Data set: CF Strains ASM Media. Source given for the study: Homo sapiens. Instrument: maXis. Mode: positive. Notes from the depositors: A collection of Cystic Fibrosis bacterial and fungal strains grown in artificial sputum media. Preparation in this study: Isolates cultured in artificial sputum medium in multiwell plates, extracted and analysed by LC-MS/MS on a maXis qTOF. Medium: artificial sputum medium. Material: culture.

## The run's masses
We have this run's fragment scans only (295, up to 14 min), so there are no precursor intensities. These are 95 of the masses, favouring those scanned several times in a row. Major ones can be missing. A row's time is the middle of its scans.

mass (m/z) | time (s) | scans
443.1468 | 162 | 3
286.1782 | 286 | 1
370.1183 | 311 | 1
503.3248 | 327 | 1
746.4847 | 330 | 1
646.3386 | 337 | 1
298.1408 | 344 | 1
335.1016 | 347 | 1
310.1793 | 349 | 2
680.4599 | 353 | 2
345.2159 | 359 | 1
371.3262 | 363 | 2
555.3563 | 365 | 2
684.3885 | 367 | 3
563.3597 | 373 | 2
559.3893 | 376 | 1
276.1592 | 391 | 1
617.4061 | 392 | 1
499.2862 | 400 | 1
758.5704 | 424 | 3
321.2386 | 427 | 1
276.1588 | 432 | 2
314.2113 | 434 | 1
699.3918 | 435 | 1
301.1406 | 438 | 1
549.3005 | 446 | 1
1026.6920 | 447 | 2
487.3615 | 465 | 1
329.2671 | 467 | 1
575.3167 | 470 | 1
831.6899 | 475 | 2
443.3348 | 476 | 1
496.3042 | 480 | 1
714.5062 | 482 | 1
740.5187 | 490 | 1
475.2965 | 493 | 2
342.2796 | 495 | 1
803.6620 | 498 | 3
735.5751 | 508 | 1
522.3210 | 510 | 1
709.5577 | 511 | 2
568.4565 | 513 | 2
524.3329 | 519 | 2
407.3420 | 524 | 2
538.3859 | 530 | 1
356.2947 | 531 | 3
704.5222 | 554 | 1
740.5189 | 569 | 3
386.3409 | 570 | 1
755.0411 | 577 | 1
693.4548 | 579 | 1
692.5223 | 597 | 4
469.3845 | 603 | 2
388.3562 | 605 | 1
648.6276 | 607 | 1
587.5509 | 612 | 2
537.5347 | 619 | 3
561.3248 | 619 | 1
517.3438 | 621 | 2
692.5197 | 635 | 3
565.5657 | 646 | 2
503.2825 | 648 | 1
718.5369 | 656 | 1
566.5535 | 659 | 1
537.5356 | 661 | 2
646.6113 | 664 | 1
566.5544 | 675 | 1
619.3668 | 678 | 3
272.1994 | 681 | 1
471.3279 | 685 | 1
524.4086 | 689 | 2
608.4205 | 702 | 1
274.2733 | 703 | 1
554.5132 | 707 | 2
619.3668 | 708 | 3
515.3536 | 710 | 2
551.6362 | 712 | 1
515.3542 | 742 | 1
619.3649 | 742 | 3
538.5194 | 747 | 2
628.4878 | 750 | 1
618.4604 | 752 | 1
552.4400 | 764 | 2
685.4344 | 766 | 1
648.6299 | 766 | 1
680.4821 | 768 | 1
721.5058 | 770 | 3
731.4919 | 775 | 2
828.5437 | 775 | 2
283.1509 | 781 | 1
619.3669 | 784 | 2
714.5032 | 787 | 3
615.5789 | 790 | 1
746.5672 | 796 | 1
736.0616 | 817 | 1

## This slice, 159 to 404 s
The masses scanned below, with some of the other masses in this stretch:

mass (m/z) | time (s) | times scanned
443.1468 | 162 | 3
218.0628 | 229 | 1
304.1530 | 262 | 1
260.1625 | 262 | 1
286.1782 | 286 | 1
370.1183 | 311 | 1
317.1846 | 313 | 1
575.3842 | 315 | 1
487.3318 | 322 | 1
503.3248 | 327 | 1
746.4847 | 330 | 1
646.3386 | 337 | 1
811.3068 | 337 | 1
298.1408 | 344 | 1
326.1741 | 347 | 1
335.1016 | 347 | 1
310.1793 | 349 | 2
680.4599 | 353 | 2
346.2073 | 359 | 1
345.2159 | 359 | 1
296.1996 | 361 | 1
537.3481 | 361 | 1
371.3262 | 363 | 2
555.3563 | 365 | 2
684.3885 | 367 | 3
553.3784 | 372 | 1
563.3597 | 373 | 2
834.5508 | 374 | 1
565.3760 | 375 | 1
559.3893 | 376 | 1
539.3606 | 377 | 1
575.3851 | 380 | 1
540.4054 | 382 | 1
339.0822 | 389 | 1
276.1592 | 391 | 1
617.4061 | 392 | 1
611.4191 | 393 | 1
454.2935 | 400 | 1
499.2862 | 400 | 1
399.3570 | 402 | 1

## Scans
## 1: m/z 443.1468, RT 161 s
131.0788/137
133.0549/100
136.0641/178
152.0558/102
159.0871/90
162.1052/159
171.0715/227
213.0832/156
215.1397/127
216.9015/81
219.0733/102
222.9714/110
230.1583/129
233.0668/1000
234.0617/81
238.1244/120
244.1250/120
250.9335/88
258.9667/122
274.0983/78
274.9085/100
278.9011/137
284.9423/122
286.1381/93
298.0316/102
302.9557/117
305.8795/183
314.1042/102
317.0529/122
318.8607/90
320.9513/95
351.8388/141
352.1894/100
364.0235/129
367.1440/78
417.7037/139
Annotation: Best ion formula, uncertain: C26H20N4NaO2+. Another ion of the same compound would help confirm this.

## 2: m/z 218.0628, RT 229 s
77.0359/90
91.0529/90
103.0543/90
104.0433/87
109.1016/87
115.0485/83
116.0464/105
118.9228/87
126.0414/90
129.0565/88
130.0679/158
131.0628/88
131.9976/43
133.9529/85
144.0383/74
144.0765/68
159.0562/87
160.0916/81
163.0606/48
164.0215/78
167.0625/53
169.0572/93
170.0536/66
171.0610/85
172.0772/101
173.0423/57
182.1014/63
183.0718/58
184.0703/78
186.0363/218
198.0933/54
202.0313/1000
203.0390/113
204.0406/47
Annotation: Best ion formula, uncertain: C12H12NOS+.
Peak assignments:
202.0313 C11H8NOS+
186.0363 C11H8NS+
173.0423 C11H9S+
172.0772 C11H10NO+
103.0543 C8H7+
91.0529 C7H7+

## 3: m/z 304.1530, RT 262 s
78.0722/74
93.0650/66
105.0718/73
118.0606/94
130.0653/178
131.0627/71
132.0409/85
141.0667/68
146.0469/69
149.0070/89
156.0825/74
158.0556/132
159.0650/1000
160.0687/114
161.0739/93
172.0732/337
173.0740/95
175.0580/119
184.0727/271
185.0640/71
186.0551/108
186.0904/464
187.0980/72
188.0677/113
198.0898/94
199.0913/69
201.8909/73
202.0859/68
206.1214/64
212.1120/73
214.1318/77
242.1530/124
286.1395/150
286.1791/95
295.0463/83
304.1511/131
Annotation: Best ion formula, uncertain: C17H22NO4+.
Peak assignments:
304.1511 C17H22NO4+ (precursor)
242.1530 C16H20NO+
202.0859 C12H12NO2+
198.0898 C13H12NO+
187.0980 C9H15O4+
186.0904 C12H12NO+
186.0551 C11H8NO2+
159.0650 C7H11O4+
130.0653 C9H8N+

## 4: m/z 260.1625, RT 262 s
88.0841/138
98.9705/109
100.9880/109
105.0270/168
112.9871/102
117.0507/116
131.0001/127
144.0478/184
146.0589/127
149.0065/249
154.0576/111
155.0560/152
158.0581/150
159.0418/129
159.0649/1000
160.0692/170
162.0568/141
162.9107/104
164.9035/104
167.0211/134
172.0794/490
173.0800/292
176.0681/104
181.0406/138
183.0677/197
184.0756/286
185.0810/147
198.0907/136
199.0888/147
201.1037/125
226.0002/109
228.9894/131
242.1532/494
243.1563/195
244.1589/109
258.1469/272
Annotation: Composition C16H22NO2+; not identified further. A better scan would help confirm this. Much of the strong signal is not assigned to this ion.

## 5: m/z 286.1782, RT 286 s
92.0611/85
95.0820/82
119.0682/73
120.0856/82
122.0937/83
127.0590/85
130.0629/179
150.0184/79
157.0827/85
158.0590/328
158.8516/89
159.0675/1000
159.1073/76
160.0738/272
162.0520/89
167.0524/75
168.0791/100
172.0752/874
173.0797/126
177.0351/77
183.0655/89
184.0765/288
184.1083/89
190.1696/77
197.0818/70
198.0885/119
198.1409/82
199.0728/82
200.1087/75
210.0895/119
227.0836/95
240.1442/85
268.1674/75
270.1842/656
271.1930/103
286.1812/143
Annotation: Likely formula C18H23NO2 ([M+H]+, ion C18H24NO2+). Likely class: Quinolines and derivatives.
Peak assignments:
286.1812 C18H24NO2+ (precursor)
268.1674 C18H22NO+
200.1087 C13H14NO+
184.0765 C12H10NO+
172.0752 C11H10NO+
158.0590 C10H8NO+

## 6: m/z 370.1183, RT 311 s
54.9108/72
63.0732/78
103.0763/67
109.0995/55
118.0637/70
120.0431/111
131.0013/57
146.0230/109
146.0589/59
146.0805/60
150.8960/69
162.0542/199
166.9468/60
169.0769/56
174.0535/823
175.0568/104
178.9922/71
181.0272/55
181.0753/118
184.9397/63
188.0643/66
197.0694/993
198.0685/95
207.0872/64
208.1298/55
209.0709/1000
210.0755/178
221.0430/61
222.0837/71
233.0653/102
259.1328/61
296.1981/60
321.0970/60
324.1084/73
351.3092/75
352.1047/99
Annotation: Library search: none. Formula: undetermined. By mass alone: 146.0805 C6H12NO3+, 103.0763 C5H11O2+.

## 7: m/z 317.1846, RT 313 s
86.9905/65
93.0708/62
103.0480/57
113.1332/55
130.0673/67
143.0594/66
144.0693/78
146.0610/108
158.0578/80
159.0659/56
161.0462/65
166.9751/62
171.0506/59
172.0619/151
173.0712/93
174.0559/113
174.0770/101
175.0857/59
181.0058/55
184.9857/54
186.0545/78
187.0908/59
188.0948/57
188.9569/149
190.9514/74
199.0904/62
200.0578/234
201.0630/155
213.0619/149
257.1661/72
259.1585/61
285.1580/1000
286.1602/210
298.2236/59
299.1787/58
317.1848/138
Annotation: [M+H]+ of C18H24N2O3; best candidate, uncertain: Amquinate, CCCc1cc2c(O)c(C(=O)OC)cnc2cc1N(CC)CC.
Ranked candidates for C18H24N2O3 [M+H]+:
Amquinate, CCCc1cc2c(O)c(C(=O)OC)cnc2cc1N(CC)CC 0.62
other 0.38
Peak assignments:
317.1848 C18H25N2O3+ (precursor)
285.1580 C17H21N2O2+
257.1661 C16H21N2O+
186.0545 C11H8NO2+
175.0857 C10H11N2O+
174.0559 C10H8NO2+
173.0712 C10H9N2O+
146.0610 C9H8NO+
143.0594 C9H7N2+
113.1332 C8H17+
93.0708 C7H9+

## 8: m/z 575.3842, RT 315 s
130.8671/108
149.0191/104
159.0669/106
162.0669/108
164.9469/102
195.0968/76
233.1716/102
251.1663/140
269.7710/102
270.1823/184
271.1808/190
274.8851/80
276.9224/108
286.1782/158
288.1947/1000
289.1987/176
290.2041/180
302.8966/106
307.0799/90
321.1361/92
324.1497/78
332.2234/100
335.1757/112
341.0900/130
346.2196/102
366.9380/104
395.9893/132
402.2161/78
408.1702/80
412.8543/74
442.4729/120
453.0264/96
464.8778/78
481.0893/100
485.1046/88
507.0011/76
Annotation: Likely formula C18H25NO2 ([2M+H]+, ion C36H51N2O4+). Another ion of the same compound would help confirm this.
Peak assignments:
346.2196 C24H28NO+
335.1757 C21H23N2O2+
332.2234 C20H30NO3+
288.1947 C18H26NO2+
286.1782 C18H24NO2+
271.1808 C17H23N2O+

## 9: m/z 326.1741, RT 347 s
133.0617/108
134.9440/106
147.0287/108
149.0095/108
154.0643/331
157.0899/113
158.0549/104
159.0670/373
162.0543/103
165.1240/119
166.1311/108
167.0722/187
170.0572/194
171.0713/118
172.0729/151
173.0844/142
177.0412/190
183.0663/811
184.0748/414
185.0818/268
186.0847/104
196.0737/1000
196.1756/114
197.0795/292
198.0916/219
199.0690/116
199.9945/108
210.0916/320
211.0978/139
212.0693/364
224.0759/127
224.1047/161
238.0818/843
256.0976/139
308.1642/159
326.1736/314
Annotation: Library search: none. Formula: undetermined. Losses from the precursor: H2O to 308.1642.

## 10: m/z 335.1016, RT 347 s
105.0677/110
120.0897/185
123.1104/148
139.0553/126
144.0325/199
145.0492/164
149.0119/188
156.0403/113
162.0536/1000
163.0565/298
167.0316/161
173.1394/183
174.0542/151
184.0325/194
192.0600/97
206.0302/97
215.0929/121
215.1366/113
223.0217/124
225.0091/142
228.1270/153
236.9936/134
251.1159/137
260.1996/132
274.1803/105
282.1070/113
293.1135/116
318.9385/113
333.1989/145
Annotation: Best ion formula, uncertain: C19H15N2O4+. A better scan would help confirm this.

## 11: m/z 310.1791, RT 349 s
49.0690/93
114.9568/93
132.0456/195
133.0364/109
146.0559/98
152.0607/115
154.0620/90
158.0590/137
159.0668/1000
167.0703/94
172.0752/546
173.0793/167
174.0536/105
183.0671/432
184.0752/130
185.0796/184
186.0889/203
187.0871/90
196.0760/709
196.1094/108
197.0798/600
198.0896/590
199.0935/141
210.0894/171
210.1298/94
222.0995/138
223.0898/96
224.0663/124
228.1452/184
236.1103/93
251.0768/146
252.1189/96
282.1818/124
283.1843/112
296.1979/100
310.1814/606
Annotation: Best ion formula, uncertain: C20H24NO2+.
Peak assignments:
310.1814 C20H24NO2+ (precursor)
196.0760 C13H10NO+
184.0752 C12H10NO+
174.0536 C10H8NO2+
172.0752 C11H10NO+
158.0590 C10H8NO+
132.0456 C8H6NO+

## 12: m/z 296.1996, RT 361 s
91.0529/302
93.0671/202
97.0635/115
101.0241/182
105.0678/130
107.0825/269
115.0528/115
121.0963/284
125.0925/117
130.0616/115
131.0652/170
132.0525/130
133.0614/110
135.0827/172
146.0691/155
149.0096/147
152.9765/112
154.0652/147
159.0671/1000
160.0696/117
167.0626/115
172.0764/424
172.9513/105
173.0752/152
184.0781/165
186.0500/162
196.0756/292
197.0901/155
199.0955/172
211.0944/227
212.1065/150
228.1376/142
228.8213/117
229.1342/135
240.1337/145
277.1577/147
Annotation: Composition C20H26NO+; not identified further. A better scan would help confirm this. Much of the strong signal is not assigned to this ion.

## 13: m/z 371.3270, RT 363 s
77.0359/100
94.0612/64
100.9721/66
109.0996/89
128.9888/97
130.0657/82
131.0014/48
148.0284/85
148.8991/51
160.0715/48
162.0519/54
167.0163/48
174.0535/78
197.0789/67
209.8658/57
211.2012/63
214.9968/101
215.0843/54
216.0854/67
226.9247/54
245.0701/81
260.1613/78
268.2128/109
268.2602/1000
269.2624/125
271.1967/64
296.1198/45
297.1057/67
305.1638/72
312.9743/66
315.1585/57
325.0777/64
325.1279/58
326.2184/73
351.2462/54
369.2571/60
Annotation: Composition C21H43N2O3+; not identified further. A better scan would help confirm this. Much of the strong signal is not assigned to this ion.

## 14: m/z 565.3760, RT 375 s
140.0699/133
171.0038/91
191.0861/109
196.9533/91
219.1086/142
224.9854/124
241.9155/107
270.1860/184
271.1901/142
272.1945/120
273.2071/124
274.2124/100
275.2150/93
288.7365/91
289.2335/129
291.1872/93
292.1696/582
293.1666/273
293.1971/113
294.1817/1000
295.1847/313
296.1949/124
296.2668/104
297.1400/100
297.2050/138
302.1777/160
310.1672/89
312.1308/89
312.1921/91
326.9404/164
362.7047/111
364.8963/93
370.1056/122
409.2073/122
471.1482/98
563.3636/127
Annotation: Best ion formula, uncertain: C36H50N2NaO2+. Another ion of the same compound would help confirm this.
Peak assignments:
312.1921 C18H27NNaO2+
297.1400 C21H17N2+
294.1817 C18H25NNaO+
293.1971 C18H26N2Na+
293.1666 C19H21N2O+
291.1872 C20H23N2+
274.2124 C16H29NNaO+
270.1860 C18H24NO+
219.1086 C10H16N2NaO2+
191.0861 C15H11+
140.0699 C7H10NO2+

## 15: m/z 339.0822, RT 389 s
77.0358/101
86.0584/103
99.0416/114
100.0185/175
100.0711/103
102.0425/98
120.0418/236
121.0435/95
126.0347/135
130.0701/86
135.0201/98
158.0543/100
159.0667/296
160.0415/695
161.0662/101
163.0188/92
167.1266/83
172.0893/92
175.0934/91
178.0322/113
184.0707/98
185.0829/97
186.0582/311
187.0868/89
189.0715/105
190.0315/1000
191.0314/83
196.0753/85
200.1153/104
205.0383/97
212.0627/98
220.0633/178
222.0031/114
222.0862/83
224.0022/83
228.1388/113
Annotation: Likely Pyochelin Methyl Ester, COC(=O)C1CSC(C2CSC(c3ccccc3O)=N2)N1C or a close isomer (C15H18N2O3S2, [M+H]+).
Ranked candidates for C15H18N2O3S2 [M+H]+:
Pyochelin Methyl Ester, COC(=O)C1CSC(C2CSC(c3ccccc3O)=N2)N1C 0.43
Thiazostatin B, CN1C(C2CSC(c3ccccc3O)=N2)SCC1(C)C(=O)O 0.15
CCN1C(C(=O)O)CSC1C1CSC(c2ccccc2O)=N1 0.06
other 0.36
Peak assignments:
228.1388 C15H18NO+
222.0031 C10H8NOS2+
196.0753 C13H10NO+
191.0314 C6H11N2OS2+
190.0315 C10H8NOS+
187.0868 C11H11N2O+
186.0582 C8H12NO2S+
178.0322 C9H8NOS+
160.0415 C6H10NO2S+

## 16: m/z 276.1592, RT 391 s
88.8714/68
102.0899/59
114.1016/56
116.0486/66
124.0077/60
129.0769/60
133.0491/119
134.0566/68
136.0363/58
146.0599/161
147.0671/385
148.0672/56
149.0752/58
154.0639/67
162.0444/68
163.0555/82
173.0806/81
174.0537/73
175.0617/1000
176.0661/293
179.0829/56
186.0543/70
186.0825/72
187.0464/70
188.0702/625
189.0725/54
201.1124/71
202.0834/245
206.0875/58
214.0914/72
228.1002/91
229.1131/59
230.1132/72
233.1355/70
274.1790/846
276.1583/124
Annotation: Likely formula C16H21NO3 ([M+H]+, ion C16H22NO3+). A better scan would help confirm this.
Peak assignments:
276.1583 C16H22NO3+ (precursor)
228.1002 C14H14NO2+
188.0702 C11H10NO2+
174.0537 C10H8NO2+
163.0555 C13H7+
146.0599 C9H8NO+
116.0486 C8H6N+

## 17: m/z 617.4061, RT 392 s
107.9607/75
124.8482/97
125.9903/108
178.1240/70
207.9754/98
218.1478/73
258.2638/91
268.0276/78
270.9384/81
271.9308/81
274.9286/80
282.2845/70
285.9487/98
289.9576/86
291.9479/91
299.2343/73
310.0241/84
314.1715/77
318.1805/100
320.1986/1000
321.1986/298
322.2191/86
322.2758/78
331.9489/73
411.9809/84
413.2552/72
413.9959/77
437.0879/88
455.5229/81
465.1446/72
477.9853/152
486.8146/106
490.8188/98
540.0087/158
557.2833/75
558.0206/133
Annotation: Best ion formula, uncertain: C40H54N2NaO2+. Another ion of the same compound would help confirm this.
Peak assignments:
413.2552 C26H34N2NaO+
322.2758 C20H36NO2+
322.2191 C22H28NO+
321.1986 C21H25N2O+
318.1805 C20H25NNaO+
299.2343 C19H32NaO+
178.1240 C11H16NO+

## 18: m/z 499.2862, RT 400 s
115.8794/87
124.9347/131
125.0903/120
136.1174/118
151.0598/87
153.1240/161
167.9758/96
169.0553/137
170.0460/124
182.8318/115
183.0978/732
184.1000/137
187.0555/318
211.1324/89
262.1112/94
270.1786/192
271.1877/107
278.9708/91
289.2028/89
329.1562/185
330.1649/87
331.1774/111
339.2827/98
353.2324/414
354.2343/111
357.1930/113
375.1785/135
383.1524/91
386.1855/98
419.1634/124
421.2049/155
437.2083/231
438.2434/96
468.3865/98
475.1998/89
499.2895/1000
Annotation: Composition C24H44NaO9+; not identified further. A better scan would help confirm this.

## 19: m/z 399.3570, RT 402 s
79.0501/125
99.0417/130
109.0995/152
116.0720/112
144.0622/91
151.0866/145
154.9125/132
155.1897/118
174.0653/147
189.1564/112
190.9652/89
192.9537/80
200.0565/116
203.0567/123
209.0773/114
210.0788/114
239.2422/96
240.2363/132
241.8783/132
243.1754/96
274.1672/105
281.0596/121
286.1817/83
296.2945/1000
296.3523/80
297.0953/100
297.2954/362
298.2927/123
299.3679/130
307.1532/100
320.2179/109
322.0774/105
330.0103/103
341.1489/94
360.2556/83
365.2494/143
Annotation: Best ion formula, uncertain: C23H47N2O3+. Much of the strong signal is not assigned to this ion.

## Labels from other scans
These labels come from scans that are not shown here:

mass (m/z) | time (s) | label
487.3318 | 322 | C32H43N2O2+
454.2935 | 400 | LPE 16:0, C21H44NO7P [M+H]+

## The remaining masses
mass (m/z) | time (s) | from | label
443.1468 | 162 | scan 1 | tentatively C26H20N4NaO2+
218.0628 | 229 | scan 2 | tentatively C12H12NOS+
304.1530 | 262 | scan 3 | tentatively C17H22NO4+
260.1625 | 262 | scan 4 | probably C16H22NO2+ (the spectrum may be mixed)
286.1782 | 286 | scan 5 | probably C18H23NO2 [M+H]+
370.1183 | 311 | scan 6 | unknown
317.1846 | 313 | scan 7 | tentatively Amquinate, C18H24N2O3 [M+H]+
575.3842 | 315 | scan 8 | probably C18H25NO2 [2M+H]+
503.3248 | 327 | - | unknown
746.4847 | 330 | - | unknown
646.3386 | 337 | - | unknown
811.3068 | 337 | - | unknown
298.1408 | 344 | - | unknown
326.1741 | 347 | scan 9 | unknown
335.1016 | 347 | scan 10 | tentatively C19H15N2O4+
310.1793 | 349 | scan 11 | tentatively C20H24NO2+
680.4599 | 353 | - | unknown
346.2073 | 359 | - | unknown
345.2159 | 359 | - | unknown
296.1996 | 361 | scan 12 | probably C20H26NO+ (the spectrum may be mixed)
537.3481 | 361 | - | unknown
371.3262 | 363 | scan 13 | probably C21H43N2O3+ (the spectrum may be mixed)
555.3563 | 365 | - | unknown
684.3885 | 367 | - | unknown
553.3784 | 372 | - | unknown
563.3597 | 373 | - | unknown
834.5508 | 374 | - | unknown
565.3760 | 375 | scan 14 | tentatively C36H50N2NaO2+
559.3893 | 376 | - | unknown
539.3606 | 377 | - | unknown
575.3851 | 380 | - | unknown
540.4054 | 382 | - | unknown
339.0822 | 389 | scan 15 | likely Pyochelin Methyl Ester or an isomer, C15H18N2O3S2 [M+H]+
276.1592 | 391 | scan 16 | probably C16H21NO3 [M+H]+
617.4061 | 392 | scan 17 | tentatively C40H54N2NaO2+
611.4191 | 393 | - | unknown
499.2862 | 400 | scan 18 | probably C24H44NaO9+
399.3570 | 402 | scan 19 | tentatively C23H47N2O3+ (the spectrum may be mixed)